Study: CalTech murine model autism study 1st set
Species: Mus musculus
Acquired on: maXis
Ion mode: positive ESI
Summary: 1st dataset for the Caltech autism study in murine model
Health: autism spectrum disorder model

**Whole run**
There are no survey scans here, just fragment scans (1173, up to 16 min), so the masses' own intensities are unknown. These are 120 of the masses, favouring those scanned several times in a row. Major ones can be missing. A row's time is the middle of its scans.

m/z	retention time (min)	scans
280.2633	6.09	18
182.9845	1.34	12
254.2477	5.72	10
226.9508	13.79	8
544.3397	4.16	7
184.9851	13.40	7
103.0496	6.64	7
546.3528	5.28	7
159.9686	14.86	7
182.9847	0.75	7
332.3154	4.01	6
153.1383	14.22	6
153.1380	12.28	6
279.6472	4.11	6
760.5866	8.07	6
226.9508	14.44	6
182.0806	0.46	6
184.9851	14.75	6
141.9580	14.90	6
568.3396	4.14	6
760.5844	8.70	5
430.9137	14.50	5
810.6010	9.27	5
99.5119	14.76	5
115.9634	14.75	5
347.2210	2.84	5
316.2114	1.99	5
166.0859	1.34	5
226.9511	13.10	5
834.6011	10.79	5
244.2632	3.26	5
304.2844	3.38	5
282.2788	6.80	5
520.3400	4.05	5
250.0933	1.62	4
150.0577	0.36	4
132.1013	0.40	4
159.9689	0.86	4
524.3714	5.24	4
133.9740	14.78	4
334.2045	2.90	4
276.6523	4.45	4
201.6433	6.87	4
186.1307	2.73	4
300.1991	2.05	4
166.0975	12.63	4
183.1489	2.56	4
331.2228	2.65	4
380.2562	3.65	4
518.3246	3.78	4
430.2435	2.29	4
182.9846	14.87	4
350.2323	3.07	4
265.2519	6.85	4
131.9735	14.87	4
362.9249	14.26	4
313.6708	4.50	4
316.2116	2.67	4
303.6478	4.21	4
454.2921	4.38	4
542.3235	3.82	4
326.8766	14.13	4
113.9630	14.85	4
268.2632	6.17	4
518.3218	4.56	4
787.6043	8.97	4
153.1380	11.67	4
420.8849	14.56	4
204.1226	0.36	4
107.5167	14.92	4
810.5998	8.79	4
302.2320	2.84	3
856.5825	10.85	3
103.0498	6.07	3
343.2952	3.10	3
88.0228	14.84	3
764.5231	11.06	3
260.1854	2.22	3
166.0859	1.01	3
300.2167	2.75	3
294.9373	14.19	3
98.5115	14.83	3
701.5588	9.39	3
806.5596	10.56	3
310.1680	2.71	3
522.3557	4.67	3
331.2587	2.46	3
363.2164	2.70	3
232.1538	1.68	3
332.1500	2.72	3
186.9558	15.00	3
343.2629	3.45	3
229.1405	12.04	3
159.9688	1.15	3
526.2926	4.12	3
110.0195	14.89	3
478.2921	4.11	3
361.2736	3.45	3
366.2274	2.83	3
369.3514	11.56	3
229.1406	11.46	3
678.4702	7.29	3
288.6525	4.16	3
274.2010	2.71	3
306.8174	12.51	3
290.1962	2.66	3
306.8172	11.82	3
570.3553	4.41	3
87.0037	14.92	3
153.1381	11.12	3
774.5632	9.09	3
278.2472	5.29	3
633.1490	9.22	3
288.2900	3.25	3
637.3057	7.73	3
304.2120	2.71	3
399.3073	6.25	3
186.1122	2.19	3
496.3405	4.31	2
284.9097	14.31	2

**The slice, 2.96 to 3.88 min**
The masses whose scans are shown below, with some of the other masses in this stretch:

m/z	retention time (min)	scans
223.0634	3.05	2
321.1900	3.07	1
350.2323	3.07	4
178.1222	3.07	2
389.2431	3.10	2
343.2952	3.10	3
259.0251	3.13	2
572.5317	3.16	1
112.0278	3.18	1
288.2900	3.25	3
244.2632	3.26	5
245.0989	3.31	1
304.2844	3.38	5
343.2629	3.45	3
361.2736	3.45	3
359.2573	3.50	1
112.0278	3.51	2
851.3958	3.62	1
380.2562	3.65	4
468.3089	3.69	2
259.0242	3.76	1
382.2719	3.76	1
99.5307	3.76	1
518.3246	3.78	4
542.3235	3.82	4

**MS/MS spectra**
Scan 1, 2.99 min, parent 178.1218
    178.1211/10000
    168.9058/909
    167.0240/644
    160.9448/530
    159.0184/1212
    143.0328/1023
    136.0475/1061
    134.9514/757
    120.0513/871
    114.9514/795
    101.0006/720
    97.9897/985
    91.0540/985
Tentative composition C11H16NO+.

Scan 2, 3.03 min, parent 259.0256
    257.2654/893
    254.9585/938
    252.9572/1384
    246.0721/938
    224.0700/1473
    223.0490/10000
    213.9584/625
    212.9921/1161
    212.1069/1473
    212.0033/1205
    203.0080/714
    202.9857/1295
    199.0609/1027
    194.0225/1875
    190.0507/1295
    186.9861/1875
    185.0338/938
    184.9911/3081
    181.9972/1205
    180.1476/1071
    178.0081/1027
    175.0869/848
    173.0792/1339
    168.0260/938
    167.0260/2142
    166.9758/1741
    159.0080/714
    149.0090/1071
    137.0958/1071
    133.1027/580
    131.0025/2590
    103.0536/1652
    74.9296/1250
Likely iron adduct ion: FeC9H15O5+. This scan alone may not settle the call.

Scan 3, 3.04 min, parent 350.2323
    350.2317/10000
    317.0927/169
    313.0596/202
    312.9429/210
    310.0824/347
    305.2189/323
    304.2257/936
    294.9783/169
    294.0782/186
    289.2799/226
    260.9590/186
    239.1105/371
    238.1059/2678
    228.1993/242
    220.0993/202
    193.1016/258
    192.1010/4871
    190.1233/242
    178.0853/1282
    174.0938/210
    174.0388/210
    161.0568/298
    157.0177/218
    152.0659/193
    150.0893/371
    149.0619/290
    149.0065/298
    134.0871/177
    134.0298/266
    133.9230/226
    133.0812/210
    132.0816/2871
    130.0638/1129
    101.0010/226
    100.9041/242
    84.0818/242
Ion C20H32NO4+, likely [M+H]+ of C20H31NO4; structure open.
Chance of each structure for C20H31NO4 [M+H]+: 0.16 CCCCC(CC)COC(=O)CCNC(Cc1ccccc1)C(=O)O (in silico) | 0.84 something else
Peak formulas, by exact mass: 130.0638 = C9H8N+ | 178.0853 = C10H12NO2+ | 190.1233 = C12H16NO+ | 192.1010 = C11H14NO2+ | 238.1059 = C12H16NO4+ | 304.2257 = C19H30NO2+ | 350.2317 = precursor

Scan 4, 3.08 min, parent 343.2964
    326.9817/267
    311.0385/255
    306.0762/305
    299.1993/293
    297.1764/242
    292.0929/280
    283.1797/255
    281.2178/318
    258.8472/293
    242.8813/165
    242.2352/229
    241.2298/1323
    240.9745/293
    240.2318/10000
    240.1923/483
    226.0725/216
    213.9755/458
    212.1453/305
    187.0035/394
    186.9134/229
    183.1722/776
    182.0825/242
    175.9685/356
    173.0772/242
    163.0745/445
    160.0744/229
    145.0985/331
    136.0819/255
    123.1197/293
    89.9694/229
The ion is C19H39N2O3+. This scan alone may not settle the call.
Peak formulas, by exact mass: 163.0745 = C10H11O2+ | 240.2318 = C15H30NO+

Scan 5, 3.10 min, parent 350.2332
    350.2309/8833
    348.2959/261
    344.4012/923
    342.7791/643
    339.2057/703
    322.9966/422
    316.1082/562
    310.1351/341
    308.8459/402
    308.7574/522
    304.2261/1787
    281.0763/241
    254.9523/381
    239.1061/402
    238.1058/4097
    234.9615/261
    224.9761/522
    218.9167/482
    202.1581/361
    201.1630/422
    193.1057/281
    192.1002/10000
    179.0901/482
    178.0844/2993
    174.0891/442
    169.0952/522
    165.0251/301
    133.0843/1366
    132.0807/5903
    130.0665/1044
Ion C20H32NO4+, likely [M+H]+ of C20H31NO4; structure open.
Chance of each structure for C20H31NO4 [M+H]+: 0.16 CCCCC(CC)COC(=O)CCNC(Cc1ccccc1)C(=O)O (in silico) | 0.84 something else
Peak formulas, by exact mass: 132.0807 = C9H10N+ | 178.0844 = C10H12NO2+ | 192.1002 = C11H14NO2+ | 201.1630 = C15H21+ | 238.1058 = C12H16NO4+ | 304.2261 = C19H30NO2+ | 350.2309 = precursor

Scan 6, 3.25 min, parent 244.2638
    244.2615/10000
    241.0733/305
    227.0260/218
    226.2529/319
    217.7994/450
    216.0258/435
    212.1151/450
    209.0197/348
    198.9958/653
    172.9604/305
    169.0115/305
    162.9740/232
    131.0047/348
Tentative composition C15H34NO+. This scan alone may not settle the call.

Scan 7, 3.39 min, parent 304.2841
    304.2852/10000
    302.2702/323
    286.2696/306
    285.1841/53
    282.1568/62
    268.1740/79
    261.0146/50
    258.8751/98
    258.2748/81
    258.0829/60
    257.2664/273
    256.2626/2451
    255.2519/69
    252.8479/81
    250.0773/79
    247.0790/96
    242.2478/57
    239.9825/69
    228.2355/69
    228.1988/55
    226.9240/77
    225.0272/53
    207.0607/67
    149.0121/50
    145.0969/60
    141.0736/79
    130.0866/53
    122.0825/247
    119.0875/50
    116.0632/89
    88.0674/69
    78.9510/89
Tentative composition C17H38NO3+. This scan alone may not settle the call.
Peak formulas, by exact mass: 256.2626 = C16H34NO+ | 304.2852 = precursor

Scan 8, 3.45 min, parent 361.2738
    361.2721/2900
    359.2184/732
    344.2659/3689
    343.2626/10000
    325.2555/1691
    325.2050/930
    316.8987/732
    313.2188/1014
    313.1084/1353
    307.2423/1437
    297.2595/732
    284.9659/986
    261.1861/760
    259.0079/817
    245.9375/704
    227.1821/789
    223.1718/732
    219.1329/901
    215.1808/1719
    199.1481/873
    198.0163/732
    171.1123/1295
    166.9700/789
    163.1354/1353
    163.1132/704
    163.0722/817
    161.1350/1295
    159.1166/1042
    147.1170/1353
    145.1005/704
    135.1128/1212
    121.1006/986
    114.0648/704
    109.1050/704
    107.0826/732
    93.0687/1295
The ion is C23H37O3+.
Peak formulas, by exact mass: 93.0687 = C7H9+ | 121.1006 = C9H13+ | 145.1005 = C11H13+ | 147.1170 = C11H15+ | 159.1166 = C12H15+ | 199.1481 = C15H19+ | 307.2423 = C23H31+ | 343.2626 = C23H35O2+ | 361.2721 = precursor

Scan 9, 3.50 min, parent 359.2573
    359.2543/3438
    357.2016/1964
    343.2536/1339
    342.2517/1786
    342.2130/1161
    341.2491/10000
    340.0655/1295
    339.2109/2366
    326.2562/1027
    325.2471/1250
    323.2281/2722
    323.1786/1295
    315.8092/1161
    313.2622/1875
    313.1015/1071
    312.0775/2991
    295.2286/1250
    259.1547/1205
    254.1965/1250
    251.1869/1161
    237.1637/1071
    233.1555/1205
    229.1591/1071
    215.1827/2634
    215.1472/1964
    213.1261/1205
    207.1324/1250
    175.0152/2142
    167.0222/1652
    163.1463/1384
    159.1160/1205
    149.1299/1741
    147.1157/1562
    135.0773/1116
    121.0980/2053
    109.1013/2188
The ion is C23H35O3+. Much of the strong signal is not assigned to this ion.

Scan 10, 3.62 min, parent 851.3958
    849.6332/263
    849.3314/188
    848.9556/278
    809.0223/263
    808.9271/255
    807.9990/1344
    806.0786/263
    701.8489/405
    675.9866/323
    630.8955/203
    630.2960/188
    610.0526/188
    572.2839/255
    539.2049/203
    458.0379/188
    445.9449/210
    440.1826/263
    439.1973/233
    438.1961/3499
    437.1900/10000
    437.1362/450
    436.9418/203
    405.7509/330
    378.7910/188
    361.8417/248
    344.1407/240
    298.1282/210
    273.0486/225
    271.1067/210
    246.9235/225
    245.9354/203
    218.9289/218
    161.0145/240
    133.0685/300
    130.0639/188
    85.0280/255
Tentative composition C48H60NaO12+.

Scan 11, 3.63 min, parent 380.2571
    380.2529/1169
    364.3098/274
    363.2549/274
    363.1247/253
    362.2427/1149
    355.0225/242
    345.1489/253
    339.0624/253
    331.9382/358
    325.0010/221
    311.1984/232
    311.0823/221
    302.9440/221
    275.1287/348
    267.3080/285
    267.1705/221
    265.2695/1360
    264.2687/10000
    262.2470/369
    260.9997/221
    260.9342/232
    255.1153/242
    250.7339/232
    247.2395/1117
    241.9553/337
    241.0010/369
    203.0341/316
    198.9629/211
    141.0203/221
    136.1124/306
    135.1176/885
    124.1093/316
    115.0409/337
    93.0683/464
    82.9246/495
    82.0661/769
The ion is C18H39NO5P+. Much of the strong signal is not assigned to this ion.

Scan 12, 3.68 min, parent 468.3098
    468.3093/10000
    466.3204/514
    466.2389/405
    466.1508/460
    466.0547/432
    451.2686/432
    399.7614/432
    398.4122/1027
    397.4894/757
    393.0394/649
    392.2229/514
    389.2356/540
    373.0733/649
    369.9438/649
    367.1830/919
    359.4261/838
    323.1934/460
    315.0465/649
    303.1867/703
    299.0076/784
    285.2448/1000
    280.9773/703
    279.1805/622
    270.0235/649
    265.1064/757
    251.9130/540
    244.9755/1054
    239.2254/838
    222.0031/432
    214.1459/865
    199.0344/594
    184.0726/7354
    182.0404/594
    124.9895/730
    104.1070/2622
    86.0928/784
Fragments are those of a lysophosphatidylcholine. Mass fits LPC 14:0, C22H46NO7P, as [M+H]+.
Peak formulas, by exact mass: 104.1070 = C5H14NO+ | 184.0726 = C5H15NO4P+ | 199.0344 = C5H12O6P+ | 285.2448 = C20H31N+• | 468.3093 = precursor

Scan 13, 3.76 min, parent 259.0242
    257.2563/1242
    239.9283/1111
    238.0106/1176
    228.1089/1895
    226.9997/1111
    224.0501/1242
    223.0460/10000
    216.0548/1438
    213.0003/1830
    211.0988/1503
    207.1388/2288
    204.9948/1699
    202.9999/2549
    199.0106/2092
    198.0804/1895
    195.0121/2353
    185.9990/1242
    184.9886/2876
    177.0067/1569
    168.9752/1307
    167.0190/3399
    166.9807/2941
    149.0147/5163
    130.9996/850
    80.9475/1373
Tentative composition C11H7ClF3N2+.

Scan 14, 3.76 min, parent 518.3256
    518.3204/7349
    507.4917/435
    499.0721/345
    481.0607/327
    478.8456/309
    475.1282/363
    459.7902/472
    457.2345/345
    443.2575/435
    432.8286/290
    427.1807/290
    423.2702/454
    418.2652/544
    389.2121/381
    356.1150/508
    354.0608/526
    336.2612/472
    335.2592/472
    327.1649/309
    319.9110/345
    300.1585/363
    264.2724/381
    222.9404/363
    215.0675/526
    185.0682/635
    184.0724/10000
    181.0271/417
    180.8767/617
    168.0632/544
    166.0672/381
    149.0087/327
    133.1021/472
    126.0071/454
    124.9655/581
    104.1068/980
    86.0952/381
Lipid: LPC 18:3 (C26H48NO7P, [M+H]+).
Peak formulas, by exact mass: 104.1068 = C5H14NO+ | 184.0724 = C5H15NO4P+ | 215.0675 = C6H16O6P+ | 518.3204 = precursor

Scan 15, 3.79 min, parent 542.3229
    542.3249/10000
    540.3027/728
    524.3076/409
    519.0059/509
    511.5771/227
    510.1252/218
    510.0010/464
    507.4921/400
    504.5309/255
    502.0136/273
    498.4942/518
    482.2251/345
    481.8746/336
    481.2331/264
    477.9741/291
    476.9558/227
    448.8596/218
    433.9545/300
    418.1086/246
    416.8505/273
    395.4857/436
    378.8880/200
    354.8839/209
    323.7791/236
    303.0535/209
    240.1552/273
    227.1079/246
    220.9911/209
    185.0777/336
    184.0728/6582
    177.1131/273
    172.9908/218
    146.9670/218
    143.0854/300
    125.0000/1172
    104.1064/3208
LPC 20:5, C28H48NO7P, [M+H]+; lysophosphatidylcholine by its class-specific fragments. Double-bond position and branching are not determined.
Peak formulas, by exact mass: 104.1064 = C5H14NO+ | 125.0000 = C2H6O4P+ | 143.0854 = C11H11+ | 184.0728 = C5H15NO4P+ | 524.3076 = C28H47NO6P+ | 542.3249 = precursor

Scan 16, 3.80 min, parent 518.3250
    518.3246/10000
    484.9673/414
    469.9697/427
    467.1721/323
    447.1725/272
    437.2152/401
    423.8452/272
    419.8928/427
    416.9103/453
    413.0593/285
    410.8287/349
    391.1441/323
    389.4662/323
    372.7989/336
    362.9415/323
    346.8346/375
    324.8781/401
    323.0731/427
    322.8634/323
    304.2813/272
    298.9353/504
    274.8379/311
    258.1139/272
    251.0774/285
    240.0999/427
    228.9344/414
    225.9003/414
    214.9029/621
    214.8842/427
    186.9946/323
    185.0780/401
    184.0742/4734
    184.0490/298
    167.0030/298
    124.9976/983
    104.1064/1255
[M+H]+ of LPC 18:3, C26H48NO7P (rule-based lipid annotation).
Peak formulas, by exact mass: 104.1064 = C5H14NO+ | 304.2813 = C17H38NO3+

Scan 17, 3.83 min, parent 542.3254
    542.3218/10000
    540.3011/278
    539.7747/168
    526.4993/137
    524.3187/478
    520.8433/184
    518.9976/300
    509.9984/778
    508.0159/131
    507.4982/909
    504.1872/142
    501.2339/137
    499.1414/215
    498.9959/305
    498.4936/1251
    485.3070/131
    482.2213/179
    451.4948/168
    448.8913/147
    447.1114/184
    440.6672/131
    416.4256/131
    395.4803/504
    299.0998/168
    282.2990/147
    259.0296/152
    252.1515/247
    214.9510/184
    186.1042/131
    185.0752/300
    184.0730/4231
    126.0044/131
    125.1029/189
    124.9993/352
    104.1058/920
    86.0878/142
[M+H]+ of LPC 20:5, C28H48NO7P (rule-based lipid annotation). Double-bond position and branching are not determined.
Peak formulas, by exact mass: 104.1058 = C5H14NO+ | 124.9993 = C2H6O4P+ | 184.0730 = C5H15NO4P+ | 542.3218 = precursor

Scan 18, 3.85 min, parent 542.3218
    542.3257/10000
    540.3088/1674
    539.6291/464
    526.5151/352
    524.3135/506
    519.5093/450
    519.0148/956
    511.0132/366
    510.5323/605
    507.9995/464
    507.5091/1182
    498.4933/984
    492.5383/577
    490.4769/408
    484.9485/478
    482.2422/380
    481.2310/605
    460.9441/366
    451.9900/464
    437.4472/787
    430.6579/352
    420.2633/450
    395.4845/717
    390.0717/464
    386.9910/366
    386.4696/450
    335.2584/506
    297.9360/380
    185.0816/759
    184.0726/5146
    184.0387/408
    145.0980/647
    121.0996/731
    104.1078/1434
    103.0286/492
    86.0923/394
lysophosphatidylcholine; LPC 20:5; C28H48NO7P; [M+H]+.
Peak formulas, by exact mass: 104.1078 = C5H14NO+ | 121.0996 = C9H13+ | 184.0387 = C11H6NO2+ | 184.0726 = C5H15NO4P+ | 335.2584 = C21H35O3+ | 420.2633 = C24H39NO3P+ | 524.3135 = C28H47NO6P+ | 542.3257 = precursor

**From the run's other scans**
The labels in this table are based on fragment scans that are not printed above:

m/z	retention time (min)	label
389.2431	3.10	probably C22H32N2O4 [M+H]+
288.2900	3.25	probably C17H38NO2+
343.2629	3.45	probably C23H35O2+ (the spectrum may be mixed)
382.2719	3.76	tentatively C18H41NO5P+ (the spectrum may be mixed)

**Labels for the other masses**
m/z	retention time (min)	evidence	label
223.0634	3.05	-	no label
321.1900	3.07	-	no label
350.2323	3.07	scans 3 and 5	probably C20H31NO4 [M+H]+
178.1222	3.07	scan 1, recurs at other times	tentatively C11H16NO+ (perhaps background, or a peak's tail)
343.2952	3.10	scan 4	probably C19H39N2O3+
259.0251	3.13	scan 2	probably an iron adduct ion
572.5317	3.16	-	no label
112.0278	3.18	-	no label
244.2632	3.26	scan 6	tentatively C15H34NO+
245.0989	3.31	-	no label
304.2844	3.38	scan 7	tentatively C17H38NO3+
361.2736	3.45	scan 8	C23H37O3+
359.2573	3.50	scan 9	probably C23H35O3+ (the spectrum may be mixed)
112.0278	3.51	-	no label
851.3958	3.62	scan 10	tentatively C48H60NaO12+
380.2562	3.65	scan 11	probably C18H39NO5P+ (the spectrum may be mixed)
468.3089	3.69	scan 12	LPC 14:0, C22H46NO7P [M+H]+
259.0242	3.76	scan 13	tentatively C11H7ClF3N2+
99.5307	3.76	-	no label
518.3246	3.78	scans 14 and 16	LPC 18:3, C26H48NO7P [M+H]+
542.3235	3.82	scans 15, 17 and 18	LPC 20:5, C28H48NO7P [M+H]+